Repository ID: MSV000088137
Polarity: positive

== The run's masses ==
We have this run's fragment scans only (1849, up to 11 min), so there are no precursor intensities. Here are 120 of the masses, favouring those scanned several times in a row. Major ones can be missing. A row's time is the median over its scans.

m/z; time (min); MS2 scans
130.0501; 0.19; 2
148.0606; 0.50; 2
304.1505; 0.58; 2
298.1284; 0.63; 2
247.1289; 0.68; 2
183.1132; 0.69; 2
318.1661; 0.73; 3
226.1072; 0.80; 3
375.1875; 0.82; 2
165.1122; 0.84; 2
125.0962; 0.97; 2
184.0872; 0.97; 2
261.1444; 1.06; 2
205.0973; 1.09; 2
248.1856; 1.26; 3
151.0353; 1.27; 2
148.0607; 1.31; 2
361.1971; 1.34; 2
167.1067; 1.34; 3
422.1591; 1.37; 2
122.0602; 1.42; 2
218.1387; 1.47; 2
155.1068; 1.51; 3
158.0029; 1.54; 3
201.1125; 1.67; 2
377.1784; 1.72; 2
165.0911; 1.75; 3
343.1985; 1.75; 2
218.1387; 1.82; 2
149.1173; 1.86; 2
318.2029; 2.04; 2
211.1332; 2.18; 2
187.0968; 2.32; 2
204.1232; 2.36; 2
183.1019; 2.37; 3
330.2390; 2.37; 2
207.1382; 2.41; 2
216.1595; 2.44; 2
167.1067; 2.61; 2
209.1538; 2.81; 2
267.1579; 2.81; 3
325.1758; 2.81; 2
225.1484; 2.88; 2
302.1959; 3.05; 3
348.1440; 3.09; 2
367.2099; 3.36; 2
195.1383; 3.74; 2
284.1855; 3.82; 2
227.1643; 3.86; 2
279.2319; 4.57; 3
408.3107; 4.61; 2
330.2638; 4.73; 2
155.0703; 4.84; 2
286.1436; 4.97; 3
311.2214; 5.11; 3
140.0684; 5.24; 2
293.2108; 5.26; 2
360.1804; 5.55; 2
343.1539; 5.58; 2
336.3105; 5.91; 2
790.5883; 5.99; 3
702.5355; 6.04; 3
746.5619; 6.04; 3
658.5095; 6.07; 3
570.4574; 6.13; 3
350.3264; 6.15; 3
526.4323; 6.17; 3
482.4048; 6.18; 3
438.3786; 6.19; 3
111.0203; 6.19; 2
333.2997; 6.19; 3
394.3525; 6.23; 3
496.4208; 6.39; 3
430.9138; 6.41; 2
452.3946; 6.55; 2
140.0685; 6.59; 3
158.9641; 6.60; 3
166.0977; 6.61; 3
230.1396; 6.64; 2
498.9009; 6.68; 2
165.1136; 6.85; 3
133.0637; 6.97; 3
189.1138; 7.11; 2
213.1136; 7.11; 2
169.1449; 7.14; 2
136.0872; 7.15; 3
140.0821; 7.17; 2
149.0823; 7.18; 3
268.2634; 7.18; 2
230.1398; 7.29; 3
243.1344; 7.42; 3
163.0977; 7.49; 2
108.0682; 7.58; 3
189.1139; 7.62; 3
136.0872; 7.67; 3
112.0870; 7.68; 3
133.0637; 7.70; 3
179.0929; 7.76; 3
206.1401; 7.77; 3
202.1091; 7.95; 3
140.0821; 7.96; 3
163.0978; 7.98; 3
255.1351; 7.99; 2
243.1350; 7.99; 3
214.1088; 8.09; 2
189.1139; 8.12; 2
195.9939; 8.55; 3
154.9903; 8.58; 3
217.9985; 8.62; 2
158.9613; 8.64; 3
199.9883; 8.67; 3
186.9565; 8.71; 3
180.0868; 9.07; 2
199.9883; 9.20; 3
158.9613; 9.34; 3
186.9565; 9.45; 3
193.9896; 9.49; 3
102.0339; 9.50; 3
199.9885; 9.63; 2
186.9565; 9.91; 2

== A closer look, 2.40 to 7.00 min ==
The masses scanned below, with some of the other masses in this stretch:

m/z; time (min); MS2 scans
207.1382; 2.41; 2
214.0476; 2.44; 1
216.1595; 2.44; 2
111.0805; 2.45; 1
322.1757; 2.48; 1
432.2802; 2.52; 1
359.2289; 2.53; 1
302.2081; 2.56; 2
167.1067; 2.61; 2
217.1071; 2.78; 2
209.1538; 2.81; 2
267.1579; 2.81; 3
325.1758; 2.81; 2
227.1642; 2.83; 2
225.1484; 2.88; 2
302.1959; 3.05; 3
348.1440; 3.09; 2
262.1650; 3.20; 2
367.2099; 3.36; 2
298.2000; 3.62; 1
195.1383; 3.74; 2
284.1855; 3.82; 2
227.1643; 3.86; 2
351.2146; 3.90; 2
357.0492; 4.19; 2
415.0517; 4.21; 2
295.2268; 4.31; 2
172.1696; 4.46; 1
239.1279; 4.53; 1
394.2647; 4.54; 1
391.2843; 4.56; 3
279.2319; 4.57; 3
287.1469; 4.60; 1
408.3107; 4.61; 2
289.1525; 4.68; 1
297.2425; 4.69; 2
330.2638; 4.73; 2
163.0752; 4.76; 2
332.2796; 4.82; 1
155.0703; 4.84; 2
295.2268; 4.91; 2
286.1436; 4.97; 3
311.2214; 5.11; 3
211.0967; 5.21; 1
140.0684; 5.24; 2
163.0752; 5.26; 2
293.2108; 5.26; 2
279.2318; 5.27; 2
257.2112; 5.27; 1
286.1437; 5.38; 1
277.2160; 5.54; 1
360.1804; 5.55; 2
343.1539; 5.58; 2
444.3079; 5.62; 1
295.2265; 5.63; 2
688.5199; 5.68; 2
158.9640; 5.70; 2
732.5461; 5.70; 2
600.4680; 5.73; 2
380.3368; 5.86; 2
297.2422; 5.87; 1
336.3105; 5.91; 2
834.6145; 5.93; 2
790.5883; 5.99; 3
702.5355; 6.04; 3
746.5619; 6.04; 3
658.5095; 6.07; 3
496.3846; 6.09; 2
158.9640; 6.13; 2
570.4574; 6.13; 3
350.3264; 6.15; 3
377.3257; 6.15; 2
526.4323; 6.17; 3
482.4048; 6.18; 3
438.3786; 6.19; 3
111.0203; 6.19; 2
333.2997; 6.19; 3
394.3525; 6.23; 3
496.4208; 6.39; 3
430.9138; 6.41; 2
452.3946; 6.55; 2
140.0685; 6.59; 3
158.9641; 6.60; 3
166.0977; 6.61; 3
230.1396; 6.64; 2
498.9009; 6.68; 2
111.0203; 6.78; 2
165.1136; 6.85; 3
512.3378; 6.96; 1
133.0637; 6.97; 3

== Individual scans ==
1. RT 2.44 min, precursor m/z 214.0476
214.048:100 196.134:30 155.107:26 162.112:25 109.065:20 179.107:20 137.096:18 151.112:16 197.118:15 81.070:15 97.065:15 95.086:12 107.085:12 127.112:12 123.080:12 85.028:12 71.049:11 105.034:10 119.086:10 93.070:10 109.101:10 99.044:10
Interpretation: Composition C10H9NNaO3+; not identified further. This ion alone may not settle the call. Some main peaks are unassigned, so the spectrum may be mixed.

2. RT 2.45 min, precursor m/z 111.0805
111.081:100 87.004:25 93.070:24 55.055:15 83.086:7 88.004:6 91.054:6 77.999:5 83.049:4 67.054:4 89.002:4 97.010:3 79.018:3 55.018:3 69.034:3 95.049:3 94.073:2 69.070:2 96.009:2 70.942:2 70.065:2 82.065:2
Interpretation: C7H11O+; most likely C7H10O as [M+H]+. No structure assigned. (p = 0.80).
Fragment ions:
m/z 55.018 C3H3O+
m/z 55.055 C4H7+
m/z 67.054 C5H7+
m/z 69.034 C4H5O+
m/z 69.070 C5H9+
m/z 83.049 C5H7O+
m/z 83.086 C6H11+
m/z 93.070 C7H9+
m/z 95.049 C6H7O+
m/z 111.081 precursor

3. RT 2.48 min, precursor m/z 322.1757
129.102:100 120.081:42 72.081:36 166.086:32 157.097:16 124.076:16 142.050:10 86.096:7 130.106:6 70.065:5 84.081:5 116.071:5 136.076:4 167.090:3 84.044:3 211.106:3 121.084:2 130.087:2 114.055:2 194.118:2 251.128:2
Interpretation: Tentatively Val-Gly-Phe, CC(C)C(N)C(=O)NCC(=O)NC(Cc1ccccc1)C(=O)O or a related isomer (C16H23N3O4, [M+H]+). (p = 0.65). Class: Polypeptides.
Fragment ions:
m/z 70.065 C4H8N+
m/z 72.081 C4H10N+
m/z 84.081 C5H10N+
m/z 86.096 C5H12N+
m/z 116.071 C5H10NO2+
m/z 120.081 C8H10N+
m/z 124.076 C7H10NO+
m/z 129.102 C6H13N2O+
m/z 142.050 C6H8NO3+
m/z 157.097 C7H13N2O2+
m/z 166.086 C9H12NO2+

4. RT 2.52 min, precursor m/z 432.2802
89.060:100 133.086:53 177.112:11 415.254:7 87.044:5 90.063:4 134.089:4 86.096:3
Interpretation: [M+NH4]+ of C18H38O10, probably Nonaethylene glycol, OCCOCCOCCOCCOCCOCCOCCOCCOCCO. (p = 0.87). Class: Organooxygen compounds.
Possible structures for C18H38O10 [M+NH4]+ (probability):
Nonaethylene glycol, OCCOCCOCCOCCOCCOCCOCCOCCOCCO (0.87)
not listed (0.13)
Fragment ions:
m/z 87.044 C4H7O2+
m/z 89.060 C4H9O2+ (piece *CCOCCO)
m/z 133.086 C6H13O3+ (piece *CCOCCOCCO)
m/z 177.112 C8H17O4+ (piece *CCOCCOCCOCCO)
m/z 415.254 C18H39O10+

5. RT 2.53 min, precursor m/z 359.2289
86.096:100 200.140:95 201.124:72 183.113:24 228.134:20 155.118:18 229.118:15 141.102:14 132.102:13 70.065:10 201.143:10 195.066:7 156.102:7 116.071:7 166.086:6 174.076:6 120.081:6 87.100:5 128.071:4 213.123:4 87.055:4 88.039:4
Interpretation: Tentatively Asn-Leu-Ile, CCC(C)C(NC(=O)C(CC(C)C)NC(=O)C(N)CC(N)=O)C(=O)O or a related isomer (C16H30N4O5, [M+H]+). (p = 0.52). Class: Polypeptides.
Fragment ions:
m/z 70.065 C4H8N+
m/z 86.096 C5H12N+
m/z 116.071 C5H10NO2+
m/z 120.081 C8H10N+
m/z 128.071 C6H10NO2+
m/z 132.102 C6H14NO2+
m/z 141.102 C7H13N2O+
m/z 155.118 C8H15N2O+
m/z 156.102 C8H14NO2+
m/z 166.086 C9H12NO2+
m/z 174.076 C7H12NO4+
m/z 183.113 C9H15N2O2+
m/z 195.066 C10H11O4+
m/z 200.140 C9H18N3O2+
m/z 201.124 C9H17N2O3+
m/z 228.134 C10H18N3O3+
m/z 229.118 C10H17N2O4+

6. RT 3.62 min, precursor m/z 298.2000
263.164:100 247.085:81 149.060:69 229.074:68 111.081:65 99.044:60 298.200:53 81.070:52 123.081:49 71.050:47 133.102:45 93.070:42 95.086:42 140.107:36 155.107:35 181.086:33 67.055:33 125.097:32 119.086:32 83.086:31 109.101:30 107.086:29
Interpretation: Best ion formula, uncertain: C16H28NO4+. (p = 0.61).
Fragment ions:
m/z 67.055 C5H7+
m/z 71.050 C4H7O+
m/z 81.070 C6H9+
m/z 83.086 C6H11+
m/z 93.070 C7H9+
m/z 95.086 C7H11+
m/z 99.044 C5H7O2+
m/z 107.086 C8H11+
m/z 109.101 C8H13+
m/z 111.081 C7H11O+
m/z 119.086 C9H11+
m/z 123.081 C8H11O+
m/z 125.097 C8H13O+
m/z 133.102 C10H13+
m/z 140.107 C8H14NO+
m/z 149.060 C9H9O2+
m/z 155.107 C9H15O2+
m/z 181.086 C10H13O3+
m/z 263.164 C16H23O3+
m/z 298.200 precursor

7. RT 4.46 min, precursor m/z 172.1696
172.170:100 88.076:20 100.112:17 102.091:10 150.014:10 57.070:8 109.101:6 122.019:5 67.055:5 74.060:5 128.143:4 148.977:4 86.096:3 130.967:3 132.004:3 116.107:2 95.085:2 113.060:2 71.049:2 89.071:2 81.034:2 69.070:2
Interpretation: C10H22NO+; most likely C10H21NO as [M+H]+. No structure assigned. (p = 0.94).
Possible structures for C10H21NO [M+H]+ (probability):
N,N-Dimethyloctanamide, CCCCCCCC(=O)N(C)C (0.08)
N-pentylpentanamide, CCCCCNC(=O)CCCC (0.05)
Decanamide, CCCCCCCCCC(N)=O (0.05)
not listed (0.82)
Fragment ions:
m/z 57.070 C4H9+
m/z 67.055 C5H7+
m/z 69.070 C5H9+
m/z 71.049 C4H7O+
m/z 74.060 C3H8NO+
m/z 86.096 C5H12N+
m/z 88.076 C4H10NO+
m/z 95.085 C7H11+
m/z 100.112 C6H14N+
m/z 102.091 C5H12NO+
m/z 109.101 C8H13+
m/z 116.107 C6H14NO+
m/z 128.143 C8H18N+
m/z 172.170 precursor

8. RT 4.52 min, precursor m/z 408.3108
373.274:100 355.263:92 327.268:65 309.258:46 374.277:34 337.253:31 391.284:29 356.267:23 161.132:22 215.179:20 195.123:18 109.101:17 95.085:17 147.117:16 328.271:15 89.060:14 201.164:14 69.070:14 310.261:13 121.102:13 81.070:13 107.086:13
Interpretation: Composition C24H42NO4+; not identified further. (p = 1.00).
Fragment ions:
m/z 69.070 C5H9+
m/z 81.070 C6H9+
m/z 95.085 C7H11+
m/z 107.086 C8H11+
m/z 109.101 C8H13+
m/z 121.102 C9H13+
m/z 147.117 C11H15+
m/z 161.132 C12H17+
m/z 201.164 C15H21+
m/z 215.179 C16H23+
m/z 309.258 C23H33+
m/z 327.268 C23H35O+
m/z 337.253 C24H33O+
m/z 355.263 C24H35O2+
m/z 373.274 C24H37O3+
m/z 391.284 C24H39O4+

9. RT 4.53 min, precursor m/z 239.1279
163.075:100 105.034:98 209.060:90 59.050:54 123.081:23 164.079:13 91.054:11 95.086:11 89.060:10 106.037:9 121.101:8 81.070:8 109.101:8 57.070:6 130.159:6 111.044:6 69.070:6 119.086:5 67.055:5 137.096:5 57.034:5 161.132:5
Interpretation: C13H19O4+; most likely C13H18O4 as [M+H]+. No structure assigned. (p = 0.91). Class: Benzene and substituted derivatives.
Fragment ions:
m/z 57.034 C3H5O+
m/z 57.070 C4H9+
m/z 59.050 C3H7O+
m/z 67.055 C5H7+
m/z 69.070 C5H9+
m/z 81.070 C6H9+
m/z 89.060 C4H9O2+
m/z 91.054 C7H7+
m/z 95.086 C7H11+
m/z 105.034 C7H5O+
m/z 109.101 C8H13+
m/z 111.044 C6H7O2+
m/z 119.086 C9H11+
m/z 121.101 C9H13+
m/z 123.081 C8H11O+
m/z 137.096 C9H13O+
m/z 161.132 C12H17+
m/z 163.075 C10H11O2+

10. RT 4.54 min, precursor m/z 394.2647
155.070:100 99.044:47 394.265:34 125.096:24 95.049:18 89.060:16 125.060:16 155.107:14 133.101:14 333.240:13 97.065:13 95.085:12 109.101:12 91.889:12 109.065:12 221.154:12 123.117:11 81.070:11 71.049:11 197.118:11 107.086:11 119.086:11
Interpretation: Small ions: 155.107 C9H15O2+, 155.070 C8H11O3+, 133.101 C10H13+, 125.096 C8H13O+, 125.060 C7H9O2+, 123.117 C9H15+, 119.086 C9H11+, 109.101 C8H13+, 109.065 C7H9O+, 107.086 C8H11+, 99.044 C5H7O2+, 97.065 C6H9O+, 95.085 C7H11+, 95.049 C6H7O+, 89.060 C4H9O2+, 81.070 C6H9+, 71.049 C4H7O+. Often a marker: 89.060 (polyethylene glycol unit); isomers are possible.

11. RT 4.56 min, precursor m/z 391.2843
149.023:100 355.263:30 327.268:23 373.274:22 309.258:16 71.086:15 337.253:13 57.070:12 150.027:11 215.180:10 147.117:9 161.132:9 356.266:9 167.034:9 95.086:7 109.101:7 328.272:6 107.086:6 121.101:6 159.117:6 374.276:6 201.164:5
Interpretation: Composition C24H39O4+; not identified further. (p = 1.00).
Fragment ions:
m/z 57.070 C4H9+
m/z 71.086 C5H11+
m/z 95.086 C7H11+
m/z 107.086 C8H11+
m/z 109.101 C8H13+
m/z 121.101 C9H13+
m/z 147.117 C11H15+
m/z 149.023 C8H5O3+
m/z 159.117 C12H15+
m/z 161.132 C12H17+
m/z 167.034 C8H7O4+
m/z 201.164 C15H21+
m/z 215.180 C16H23+
m/z 309.258 C23H33+
m/z 327.268 C23H35O+
m/z 337.253 C24H33O+
m/z 355.263 C24H35O2+
m/z 373.274 C24H37O3+

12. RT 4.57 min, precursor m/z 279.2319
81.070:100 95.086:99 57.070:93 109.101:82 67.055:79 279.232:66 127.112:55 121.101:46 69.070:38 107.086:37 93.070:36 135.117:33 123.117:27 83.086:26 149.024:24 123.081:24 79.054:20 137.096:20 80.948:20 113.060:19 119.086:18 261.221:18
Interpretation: Composition C18H31O2+; not identified further. (p = 1.00). Class: Fatty Acyls.
Fragment ions:
m/z 57.070 C4H9+
m/z 67.055 C5H7+
m/z 69.070 C5H9+
m/z 79.054 C6H7+
m/z 81.070 C6H9+
m/z 83.086 C6H11+
m/z 93.070 C7H9+
m/z 95.086 C7H11+
m/z 107.086 C8H11+
m/z 109.101 C8H13+
m/z 113.060 C6H9O2+
m/z 119.086 C9H11+
m/z 121.101 C9H13+
m/z 123.081 C8H11O+
m/z 123.117 C9H15+
m/z 127.112 C8H15O+
m/z 135.117 C10H15+
m/z 137.096 C9H13O+
m/z 261.221 C18H29O+
m/z 279.232 precursor

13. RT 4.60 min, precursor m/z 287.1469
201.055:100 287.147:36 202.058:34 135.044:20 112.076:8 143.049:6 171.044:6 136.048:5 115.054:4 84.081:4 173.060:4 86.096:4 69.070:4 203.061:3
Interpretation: Composition C17H20NO3+; not identified further. The selected precursor is its M+1 isotope peak. (p = 0.95)

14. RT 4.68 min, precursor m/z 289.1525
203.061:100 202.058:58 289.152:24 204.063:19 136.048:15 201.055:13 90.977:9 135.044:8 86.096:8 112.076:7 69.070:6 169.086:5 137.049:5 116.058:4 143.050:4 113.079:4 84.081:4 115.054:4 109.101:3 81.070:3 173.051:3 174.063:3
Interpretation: Small ions: 112.076 C6H10NO+, 86.096 C5H12N+, 69.070 C5H9+.

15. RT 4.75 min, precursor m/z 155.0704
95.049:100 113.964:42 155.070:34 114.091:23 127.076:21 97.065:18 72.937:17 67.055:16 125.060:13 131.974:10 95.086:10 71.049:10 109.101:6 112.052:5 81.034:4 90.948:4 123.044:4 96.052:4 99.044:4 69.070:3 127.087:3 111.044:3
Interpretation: Composition C8H11O3+; not identified further. (p = 1.00).
Fragment ions:
m/z 67.055 C5H7+
m/z 71.049 C4H7O+
m/z 81.034 C5H5O+
m/z 95.049 C6H7O+
m/z 97.065 C6H9O+
m/z 123.044 C7H7O2+
m/z 125.060 C7H9O2+
m/z 127.076 C7H11O2+
m/z 155.070 precursor

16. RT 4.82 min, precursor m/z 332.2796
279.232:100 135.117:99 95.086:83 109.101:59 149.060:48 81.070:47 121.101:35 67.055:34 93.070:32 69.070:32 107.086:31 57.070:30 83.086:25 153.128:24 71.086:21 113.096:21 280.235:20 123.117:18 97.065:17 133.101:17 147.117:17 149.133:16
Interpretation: C18H38NO4+; most likely C18H34O4 as [M+NH4]+. No structure assigned. (p = 0.97).
Fragment ions:
m/z 57.070 C4H9+
m/z 67.055 C5H7+
m/z 69.070 C5H9+
m/z 71.086 C5H11+
m/z 81.070 C6H9+
m/z 83.086 C6H11+
m/z 93.070 C7H9+
m/z 95.086 C7H11+
m/z 97.065 C6H9O+
m/z 107.086 C8H11+
m/z 109.101 C8H13+
m/z 113.096 C7H13O+
m/z 121.101 C9H13+
m/z 123.117 C9H15+
m/z 133.101 C10H13+
m/z 135.117 C10H15+
m/z 147.117 C11H15+
m/z 149.133 C11H17+
m/z 153.128 C10H17O+
m/z 279.232 C18H31O2+

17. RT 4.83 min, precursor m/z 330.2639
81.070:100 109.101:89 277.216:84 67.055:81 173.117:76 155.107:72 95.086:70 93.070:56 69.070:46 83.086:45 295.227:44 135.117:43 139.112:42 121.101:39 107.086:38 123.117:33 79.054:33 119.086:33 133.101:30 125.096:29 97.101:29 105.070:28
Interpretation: C18H36NO4+; most likely C18H32O4 as [M+NH4]+. No structure assigned. (p = 0.99).
Fragment ions:
m/z 67.055 C5H7+
m/z 69.070 C5H9+
m/z 79.054 C6H7+
m/z 81.070 C6H9+
m/z 83.086 C6H11+
m/z 93.070 C7H9+
m/z 95.086 C7H11+
m/z 97.101 C7H13+
m/z 105.070 C8H9+
m/z 107.086 C8H11+
m/z 109.101 C8H13+
m/z 119.086 C9H11+
m/z 121.101 C9H13+
m/z 123.117 C9H15+
m/z 125.096 C8H13O+
m/z 133.101 C10H13+
m/z 135.117 C10H15+
m/z 139.112 C9H15O+
m/z 155.107 C9H15O2+
m/z 173.117 C9H17O3+
m/z 277.216 C18H29O2+
m/z 295.227 C18H31O3+

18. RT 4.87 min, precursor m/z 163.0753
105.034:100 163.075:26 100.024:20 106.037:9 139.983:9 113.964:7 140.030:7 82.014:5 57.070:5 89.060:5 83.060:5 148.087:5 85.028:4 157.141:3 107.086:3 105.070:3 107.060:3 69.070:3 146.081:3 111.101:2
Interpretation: Composition C10H11O2+; not identified further. Possibly formed in the source. (p = 0.94).
Fragment ions:
m/z 105.034 C7H5O+
m/z 163.075 precursor

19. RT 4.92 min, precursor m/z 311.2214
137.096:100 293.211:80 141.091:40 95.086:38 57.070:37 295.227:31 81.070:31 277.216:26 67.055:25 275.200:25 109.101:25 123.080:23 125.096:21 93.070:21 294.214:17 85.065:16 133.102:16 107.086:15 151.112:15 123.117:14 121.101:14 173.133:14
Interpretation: Composition C18H31O4+; not identified further. (p = 1.00).
Fragment ions:
m/z 57.070 C4H9+
m/z 67.055 C5H7+
m/z 81.070 C6H9+
m/z 85.065 C5H9O+
m/z 93.070 C7H9+
m/z 95.086 C7H11+
m/z 107.086 C8H11+
m/z 109.101 C8H13+
m/z 121.101 C9H13+
m/z 123.080 C8H11O+
m/z 123.117 C9H15+
m/z 125.096 C8H13O+
m/z 133.102 C10H13+
m/z 137.096 C9H13O+
m/z 141.091 C8H13O2+
m/z 151.112 C10H15O+
m/z 275.200 C18H27O2+
m/z 293.211 C18H29O3+

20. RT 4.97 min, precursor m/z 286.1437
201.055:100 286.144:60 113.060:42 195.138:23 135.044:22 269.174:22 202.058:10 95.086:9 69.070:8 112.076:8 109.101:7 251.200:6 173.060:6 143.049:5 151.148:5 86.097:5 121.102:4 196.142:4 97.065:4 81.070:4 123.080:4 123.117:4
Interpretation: Composition C17H20NO3+; not identified further. (p = 1.00).
Fragment ions:
m/z 69.070 C5H9+
m/z 81.070 C6H9+
m/z 86.097 C5H12N+
m/z 95.086 C7H11+
m/z 97.065 C6H9O+
m/z 109.101 C8H13+
m/z 112.076 C6H10NO+
m/z 113.060 C6H9O2+
m/z 121.102 C9H13+
m/z 123.080 C8H11O+
m/z 123.117 C9H15+
m/z 135.044 C8H7O2+
m/z 143.049 C10H7O+
m/z 173.060 C11H9O2+
m/z 201.055 C12H9O3+
m/z 286.144 precursor

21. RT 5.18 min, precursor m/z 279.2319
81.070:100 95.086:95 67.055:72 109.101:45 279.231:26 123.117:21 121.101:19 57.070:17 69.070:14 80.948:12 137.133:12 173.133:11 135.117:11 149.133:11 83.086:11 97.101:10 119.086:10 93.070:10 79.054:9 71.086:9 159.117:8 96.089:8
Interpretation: Composition C18H31O2+; not identified further. (p = 1.00). Class: Fatty Acyls.
Fragment ions:
m/z 57.070 C4H9+
m/z 67.055 C5H7+
m/z 69.070 C5H9+
m/z 71.086 C5H11+
m/z 79.054 C6H7+
m/z 81.070 C6H9+
m/z 83.086 C6H11+
m/z 93.070 C7H9+
m/z 95.086 C7H11+
m/z 97.101 C7H13+
m/z 109.101 C8H13+
m/z 119.086 C9H11+
m/z 121.101 C9H13+
m/z 123.117 C9H15+
m/z 135.117 C10H15+
m/z 137.133 C10H17+
m/z 149.133 C11H17+
m/z 279.231 precursor

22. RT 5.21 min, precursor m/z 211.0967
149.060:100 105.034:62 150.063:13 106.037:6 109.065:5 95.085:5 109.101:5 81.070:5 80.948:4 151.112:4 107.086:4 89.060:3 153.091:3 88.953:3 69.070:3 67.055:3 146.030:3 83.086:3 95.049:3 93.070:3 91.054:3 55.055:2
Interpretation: C11H15O4+; most likely C11H14O4 as [M+H]+. No structure assigned. (p = 0.95). Class: Benzene and substituted derivatives.
Possible structures for C11H14O4 [M+H]+ (probability):
2-(2-Hydroxyethoxy)ethyl benzoate, O=C(OCCOCCO)c1ccccc1 (0.52)
not listed (0.48)
Fragment ions:
m/z 81.070 C6H9+
m/z 95.085 C7H11+
m/z 105.034 C7H5O+
m/z 109.065 C7H9O+
m/z 109.101 C8H13+
m/z 149.060 C9H9O2+

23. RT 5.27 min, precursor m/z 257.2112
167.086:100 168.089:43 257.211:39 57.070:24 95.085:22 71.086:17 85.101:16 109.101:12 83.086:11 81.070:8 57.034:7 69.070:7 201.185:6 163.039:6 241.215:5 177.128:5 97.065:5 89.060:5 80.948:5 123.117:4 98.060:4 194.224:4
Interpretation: Best ion formula, uncertain: C15H29O3+. Some main peaks are unassigned, so the spectrum may be mixed.

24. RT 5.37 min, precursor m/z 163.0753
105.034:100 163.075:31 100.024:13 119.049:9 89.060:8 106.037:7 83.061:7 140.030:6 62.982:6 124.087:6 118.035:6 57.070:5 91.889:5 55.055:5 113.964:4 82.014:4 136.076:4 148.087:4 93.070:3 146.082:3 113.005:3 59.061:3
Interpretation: Composition C10H11O2+; not identified further. (p = 0.94).
Possible structures (probability):
3-hydroxypropyl benzoate, O=C(OCCCO)c1ccccc1 as [M+H-H2O]+ (0.05)
Benzoylacetone, CC(=O)CC(=O)c1ccccc1 as [M+H]+ (0.05)
Allyl benzoate, C=CCOC(=O)c1ccccc1 as [M+H]+ (0.04)
not listed (0.86)
Fragment ions:
m/z 55.055 C4H7+
m/z 105.034 C7H5O+
m/z 119.049 C8H7O+
m/z 163.075 precursor

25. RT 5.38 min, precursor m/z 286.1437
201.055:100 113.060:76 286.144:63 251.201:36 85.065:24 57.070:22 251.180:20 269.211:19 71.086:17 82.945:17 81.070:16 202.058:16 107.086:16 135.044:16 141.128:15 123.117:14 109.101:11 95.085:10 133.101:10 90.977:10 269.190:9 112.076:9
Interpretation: Composition C17H20NO3+; not identified further. (p = 0.97). Class: Benzodioxoles.
Fragment ions:
m/z 57.070 C4H9+
m/z 71.086 C5H11+
m/z 81.070 C6H9+
m/z 85.065 C5H9O+
m/z 95.085 C7H11+
m/z 107.086 C8H11+
m/z 109.101 C8H13+
m/z 112.076 C6H10NO+
m/z 113.060 C6H9O2+
m/z 123.117 C9H15+
m/z 133.101 C10H13+
m/z 135.044 C8H7O2+
m/z 201.055 C12H9O3+
m/z 286.144 precursor

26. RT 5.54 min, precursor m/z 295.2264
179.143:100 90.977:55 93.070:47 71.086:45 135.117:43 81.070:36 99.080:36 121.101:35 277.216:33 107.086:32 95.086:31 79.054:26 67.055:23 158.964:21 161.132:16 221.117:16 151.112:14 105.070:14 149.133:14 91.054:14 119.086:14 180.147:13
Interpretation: C18H31O3+; most likely C18H30O3 as [M+H]+. No structure assigned. (p = 0.81).
Fragment ions:
m/z 67.055 C5H7+
m/z 71.086 C5H11+
m/z 79.054 C6H7+
m/z 81.070 C6H9+
m/z 91.054 C7H7+
m/z 93.070 C7H9+
m/z 95.086 C7H11+
m/z 99.080 C6H11O+
m/z 105.070 C8H9+
m/z 107.086 C8H11+
m/z 119.086 C9H11+
m/z 121.101 C9H13+
m/z 135.117 C10H15+
m/z 149.133 C11H17+
m/z 151.112 C10H15O+
m/z 161.132 C12H17+
m/z 179.143 C12H19O+
m/z 277.216 C18H29O2+

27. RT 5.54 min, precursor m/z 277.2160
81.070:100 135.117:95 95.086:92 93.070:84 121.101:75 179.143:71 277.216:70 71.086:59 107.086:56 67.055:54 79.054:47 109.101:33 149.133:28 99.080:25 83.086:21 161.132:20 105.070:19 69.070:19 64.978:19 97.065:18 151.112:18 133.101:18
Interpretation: Composition C18H29O2+; not identified further. (p = 1.00).
Fragment ions:
m/z 67.055 C5H7+
m/z 69.070 C5H9+
m/z 71.086 C5H11+
m/z 79.054 C6H7+
m/z 81.070 C6H9+
m/z 83.086 C6H11+
m/z 93.070 C7H9+
m/z 95.086 C7H11+
m/z 97.065 C6H9O+
m/z 99.080 C6H11O+
m/z 105.070 C8H9+
m/z 107.086 C8H11+
m/z 109.101 C8H13+
m/z 121.101 C9H13+
m/z 133.101 C10H13+
m/z 135.117 C10H15+
m/z 149.133 C11H17+
m/z 151.112 C10H15O+
m/z 161.132 C12H17+
m/z 179.143 C12H19O+
m/z 277.216 precursor

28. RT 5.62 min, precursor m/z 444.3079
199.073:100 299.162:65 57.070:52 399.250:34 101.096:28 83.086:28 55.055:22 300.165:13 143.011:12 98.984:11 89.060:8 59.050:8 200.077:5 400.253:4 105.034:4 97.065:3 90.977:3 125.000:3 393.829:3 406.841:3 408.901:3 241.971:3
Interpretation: C20H47NO7P+; most likely C20H43O7P as [M+NH4]+. No structure assigned. (p = 0.86).
Fragment ions:
m/z 55.055 C4H7+
m/z 57.070 C4H9+
m/z 59.050 C3H7O+
m/z 83.086 C6H11+
m/z 89.060 C4H9O2+
m/z 98.984 H4O4P+
m/z 101.096 C6H13O+
m/z 143.011 C2H8O5P+
m/z 199.073 C6H16O5P+
m/z 299.162 C12H28O6P+
m/z 399.250 C18H40O7P+

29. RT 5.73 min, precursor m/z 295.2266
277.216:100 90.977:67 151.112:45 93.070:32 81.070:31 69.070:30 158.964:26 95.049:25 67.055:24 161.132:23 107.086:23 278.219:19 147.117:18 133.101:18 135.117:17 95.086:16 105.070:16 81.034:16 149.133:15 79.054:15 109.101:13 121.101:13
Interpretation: Composition C18H31O3+; not identified further. (p = 1.00).
Fragment ions:
m/z 67.055 C5H7+
m/z 69.070 C5H9+
m/z 79.054 C6H7+
m/z 81.034 C5H5O+
m/z 81.070 C6H9+
m/z 93.070 C7H9+
m/z 95.049 C6H7O+
m/z 95.086 C7H11+
m/z 105.070 C8H9+
m/z 107.086 C8H11+
m/z 109.101 C8H13+
m/z 121.101 C9H13+
m/z 133.101 C10H13+
m/z 135.117 C10H15+
m/z 147.117 C11H15+
m/z 149.133 C11H17+
m/z 151.112 C10H15O+
m/z 161.132 C12H17+
m/z 277.216 C18H29O2+

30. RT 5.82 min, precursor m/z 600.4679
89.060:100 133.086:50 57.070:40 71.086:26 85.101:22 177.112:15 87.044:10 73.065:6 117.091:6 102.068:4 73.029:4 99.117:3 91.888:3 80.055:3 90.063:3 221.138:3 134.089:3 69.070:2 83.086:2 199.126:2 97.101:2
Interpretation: C30H62O10, seen as [M+NH4]+. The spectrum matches Polidocanol, O(CCOCCOCCOCCO)CCOCCOCCOCCOCCOCCCCCCCCCCCC (MSI level 2). The spectrum does not place double bonds or branches.
Fragment ions:
m/z 57.070 C4H9+
m/z 69.070 C5H9+
m/z 71.086 C5H11+
m/z 73.065 C4H9O+
m/z 83.086 C6H11+
m/z 85.101 C6H13+
m/z 87.044 C4H7O2+
m/z 89.060 C4H9O2+
m/z 97.101 C7H13+
m/z 99.117 C7H15+
m/z 117.091 C6H13O2+
m/z 133.086 C6H13O3+
m/z 177.112 C8H17O4+
m/z 221.138 C10H21O5+

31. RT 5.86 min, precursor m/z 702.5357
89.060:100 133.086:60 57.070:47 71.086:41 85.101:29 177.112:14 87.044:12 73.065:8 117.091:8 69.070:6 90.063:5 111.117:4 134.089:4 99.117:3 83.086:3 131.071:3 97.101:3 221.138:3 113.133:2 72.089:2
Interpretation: C35H76NO12+; most likely C35H72O12 as [M+NH4]+. No structure assigned. (p = 0.96). Class: Organooxygen compounds.
Fragment ions:
m/z 57.070 C4H9+
m/z 69.070 C5H9+
m/z 71.086 C5H11+
m/z 73.065 C4H9O+
m/z 85.101 C6H13+
m/z 87.044 C4H7O2+
m/z 89.060 C4H9O2+
m/z 111.117 C8H15+
m/z 117.091 C6H13O2+
m/z 133.086 C6H13O3+
m/z 177.112 C8H17O4+

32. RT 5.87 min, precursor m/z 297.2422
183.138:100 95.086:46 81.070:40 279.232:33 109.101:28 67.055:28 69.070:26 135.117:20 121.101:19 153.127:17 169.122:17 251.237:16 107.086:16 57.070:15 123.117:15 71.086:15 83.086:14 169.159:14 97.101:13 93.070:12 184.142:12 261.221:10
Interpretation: Composition C18H33O3+; not identified further. (p = 1.00).
Fragment ions:
m/z 57.070 C4H9+
m/z 67.055 C5H7+
m/z 69.070 C5H9+
m/z 71.086 C5H11+
m/z 81.070 C6H9+
m/z 83.086 C6H11+
m/z 93.070 C7H9+
m/z 95.086 C7H11+
m/z 97.101 C7H13+
m/z 107.086 C8H11+
m/z 109.101 C8H13+
m/z 121.101 C9H13+
m/z 123.117 C9H15+
m/z 135.117 C10H15+
m/z 153.127 C10H17O+
m/z 169.122 C10H17O2+
m/z 169.159 C11H21O+
m/z 183.138 C11H19O2+
m/z 251.237 C17H31O+
m/z 261.221 C18H29O+
m/z 279.232 C18H31O2+

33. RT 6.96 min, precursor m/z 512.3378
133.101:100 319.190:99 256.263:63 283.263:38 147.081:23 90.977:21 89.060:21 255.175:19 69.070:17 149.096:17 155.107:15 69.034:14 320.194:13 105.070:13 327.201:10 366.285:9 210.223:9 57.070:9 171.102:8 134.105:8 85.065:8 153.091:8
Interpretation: Best ion formula, uncertain: C31H46NO5+. (p = 0.61).
Fragment ions:
m/z 57.070 C4H9+
m/z 69.034 C4H5O+
m/z 69.070 C5H9+
m/z 85.065 C5H9O+
m/z 105.070 C8H9+
m/z 133.101 C10H13+
m/z 147.081 C10H11O+
m/z 149.096 C10H13O+
m/z 153.091 C9H13O2+
m/z 155.107 C9H15O2+
m/z 171.102 C9H15O3+
m/z 210.223 C14H28N+
m/z 255.175 C18H23O+
m/z 256.263 C16H34NO+
m/z 283.263 C18H35O2+
m/z 319.190 C19H27O4+

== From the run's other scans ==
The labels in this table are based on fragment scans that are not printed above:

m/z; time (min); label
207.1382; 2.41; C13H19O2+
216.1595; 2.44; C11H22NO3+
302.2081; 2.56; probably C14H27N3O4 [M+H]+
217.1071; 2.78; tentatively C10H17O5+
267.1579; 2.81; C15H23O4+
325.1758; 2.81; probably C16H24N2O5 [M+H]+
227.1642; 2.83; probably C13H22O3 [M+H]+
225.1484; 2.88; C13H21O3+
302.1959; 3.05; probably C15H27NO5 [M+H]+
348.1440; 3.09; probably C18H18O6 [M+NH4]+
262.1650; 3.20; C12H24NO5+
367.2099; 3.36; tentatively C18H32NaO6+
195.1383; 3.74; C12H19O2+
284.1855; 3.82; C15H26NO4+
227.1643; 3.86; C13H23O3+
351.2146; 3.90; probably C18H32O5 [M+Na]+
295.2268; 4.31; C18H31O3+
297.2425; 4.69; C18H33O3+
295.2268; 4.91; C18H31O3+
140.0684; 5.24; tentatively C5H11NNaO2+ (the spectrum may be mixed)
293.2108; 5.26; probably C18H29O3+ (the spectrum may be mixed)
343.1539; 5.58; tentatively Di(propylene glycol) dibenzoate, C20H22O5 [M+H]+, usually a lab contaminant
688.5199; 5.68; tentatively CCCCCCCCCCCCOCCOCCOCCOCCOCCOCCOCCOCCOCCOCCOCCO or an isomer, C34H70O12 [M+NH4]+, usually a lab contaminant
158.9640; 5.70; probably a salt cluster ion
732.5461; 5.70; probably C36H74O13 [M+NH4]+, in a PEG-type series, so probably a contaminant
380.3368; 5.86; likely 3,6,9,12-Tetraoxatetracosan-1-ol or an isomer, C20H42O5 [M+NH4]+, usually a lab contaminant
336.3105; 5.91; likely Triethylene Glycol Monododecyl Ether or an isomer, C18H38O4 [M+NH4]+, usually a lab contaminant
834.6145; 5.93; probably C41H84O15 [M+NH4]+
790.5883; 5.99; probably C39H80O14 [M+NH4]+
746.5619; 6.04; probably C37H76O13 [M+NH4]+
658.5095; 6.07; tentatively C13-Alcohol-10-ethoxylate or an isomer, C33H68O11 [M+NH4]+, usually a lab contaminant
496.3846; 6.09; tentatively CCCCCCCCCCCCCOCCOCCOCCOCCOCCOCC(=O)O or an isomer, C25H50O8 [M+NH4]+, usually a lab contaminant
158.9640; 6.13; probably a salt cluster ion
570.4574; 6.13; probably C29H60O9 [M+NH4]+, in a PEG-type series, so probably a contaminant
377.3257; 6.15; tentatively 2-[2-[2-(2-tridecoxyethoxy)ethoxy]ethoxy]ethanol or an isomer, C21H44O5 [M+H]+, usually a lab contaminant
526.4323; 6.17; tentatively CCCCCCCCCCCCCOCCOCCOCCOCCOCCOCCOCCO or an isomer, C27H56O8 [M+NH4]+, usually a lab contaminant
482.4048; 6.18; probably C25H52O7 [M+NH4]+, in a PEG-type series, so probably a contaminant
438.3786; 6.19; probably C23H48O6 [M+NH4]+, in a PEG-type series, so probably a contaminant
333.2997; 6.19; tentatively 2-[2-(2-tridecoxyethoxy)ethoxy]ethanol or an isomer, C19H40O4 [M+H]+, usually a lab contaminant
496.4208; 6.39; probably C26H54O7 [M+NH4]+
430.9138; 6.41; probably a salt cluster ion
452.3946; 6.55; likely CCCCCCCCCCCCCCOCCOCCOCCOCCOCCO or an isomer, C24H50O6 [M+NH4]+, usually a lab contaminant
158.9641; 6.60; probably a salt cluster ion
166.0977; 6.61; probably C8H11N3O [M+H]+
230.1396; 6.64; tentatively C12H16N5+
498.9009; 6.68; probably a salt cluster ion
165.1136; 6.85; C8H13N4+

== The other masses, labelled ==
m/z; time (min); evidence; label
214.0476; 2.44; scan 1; probably C10H9NNaO3+ (the spectrum may be mixed)
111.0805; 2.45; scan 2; probably C7H10O [M+H]+
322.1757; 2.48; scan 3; tentatively Val-Gly-Phe or an isomer, C16H23N3O4 [M+H]+
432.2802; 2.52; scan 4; likely Nonaethylene glycol, C18H38O10 [M+NH4]+, usually a lab contaminant
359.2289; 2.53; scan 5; tentatively Asn-Leu-Ile or an isomer, C16H30N4O5 [M+H]+
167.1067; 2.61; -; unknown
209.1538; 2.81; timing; probably [M+H-H2O]+ of the molecule that gives 227.1642 (C13H22O3)
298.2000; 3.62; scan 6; tentatively C16H28NO4+
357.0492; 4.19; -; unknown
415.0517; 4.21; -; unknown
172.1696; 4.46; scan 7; probably C10H21NO [M+H]+
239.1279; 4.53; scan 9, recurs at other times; probably C13H18O4 [M+H]+ (perhaps background, or a peak's tail)
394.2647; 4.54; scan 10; unknown
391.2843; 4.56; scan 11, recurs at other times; C24H39O4+ (perhaps background, or a peak's tail)
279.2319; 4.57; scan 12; C18H31O2+
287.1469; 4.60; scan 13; perhaps an isotope peak of C17H20NO3+
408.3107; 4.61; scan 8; C24H42NO4+
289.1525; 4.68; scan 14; unknown
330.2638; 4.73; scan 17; probably C18H32O4 [M+NH4]+
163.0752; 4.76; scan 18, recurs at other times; C10H11O2+ (perhaps background, or a peak's tail)
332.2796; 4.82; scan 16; probably C18H34O4 [M+NH4]+
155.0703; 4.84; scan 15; C8H11O3+
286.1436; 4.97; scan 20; C17H20NO3+
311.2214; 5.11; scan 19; C18H31O4+
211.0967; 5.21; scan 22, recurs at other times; probably C11H14O4 [M+H]+ (perhaps background, or a peak's tail)
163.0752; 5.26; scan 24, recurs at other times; C10H11O2+ (perhaps background, or a peak's tail)
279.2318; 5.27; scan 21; C18H31O2+
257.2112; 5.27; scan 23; tentatively C15H29O3+ (the spectrum may be mixed)
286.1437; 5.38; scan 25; C17H20NO3+
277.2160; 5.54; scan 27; C18H29O2+
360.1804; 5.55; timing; probably [M+NH4]+ of the molecule that gives 343.1539 (tentatively Di(propylene glycol) dibenzoate), usually a lab contaminant
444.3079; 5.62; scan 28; probably C20H43O7P [M+NH4]+
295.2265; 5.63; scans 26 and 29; probably C18H30O3 [M+H]+
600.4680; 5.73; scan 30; putatively Polidocanol or an isomer, C30H62O10 [M+NH4]+, usually a lab contaminant
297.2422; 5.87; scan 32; C18H33O3+
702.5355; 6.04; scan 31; probably C35H72O12 [M+NH4]+
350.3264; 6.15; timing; probably [M+NH4]+ of the molecule that gives 333.2997 (tentatively 2-[2-(2-tridecoxyethoxy)ethoxy]ethanol or an isomer), usually a lab contaminant
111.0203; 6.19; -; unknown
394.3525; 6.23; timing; probably [M+NH4]+ of the molecule that gives 377.3257 (C21H44O5), usually a lab contaminant
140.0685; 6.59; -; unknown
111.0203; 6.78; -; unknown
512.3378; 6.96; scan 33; tentatively C31H46NO5+
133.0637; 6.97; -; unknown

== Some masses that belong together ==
- At 2.83 min, 2 masses probably come from one molecule, C13H22O3: 227.1642 [M+H]+ and 209.1538 [M+H-H2O]+.
- At 5.58 min, 2 masses probably come from one molecule, tentatively Di(propylene glycol) dibenzoate (C20H22O5), usually a lab contaminant: 343.1539 [M+H]+ and 360.1804 [M+NH4]+.
- At 6.15 min, 2 masses probably come from one molecule, tentatively 2-[2-[2-(2-tridecoxyethoxy)ethoxy]ethoxy]ethanol or an isomer (C21H44O5), usually a lab contaminant: 377.3257 [M+H]+ and 394.3525 [M+NH4]+.
- At 6.19 min, 2 masses probably come from one molecule, tentatively 2-[2-(2-tridecoxyethoxy)ethoxy]ethanol or an isomer (C19H40O4), usually a lab contaminant: 333.2997 [M+H]+ and 350.3264 [M+NH4]+.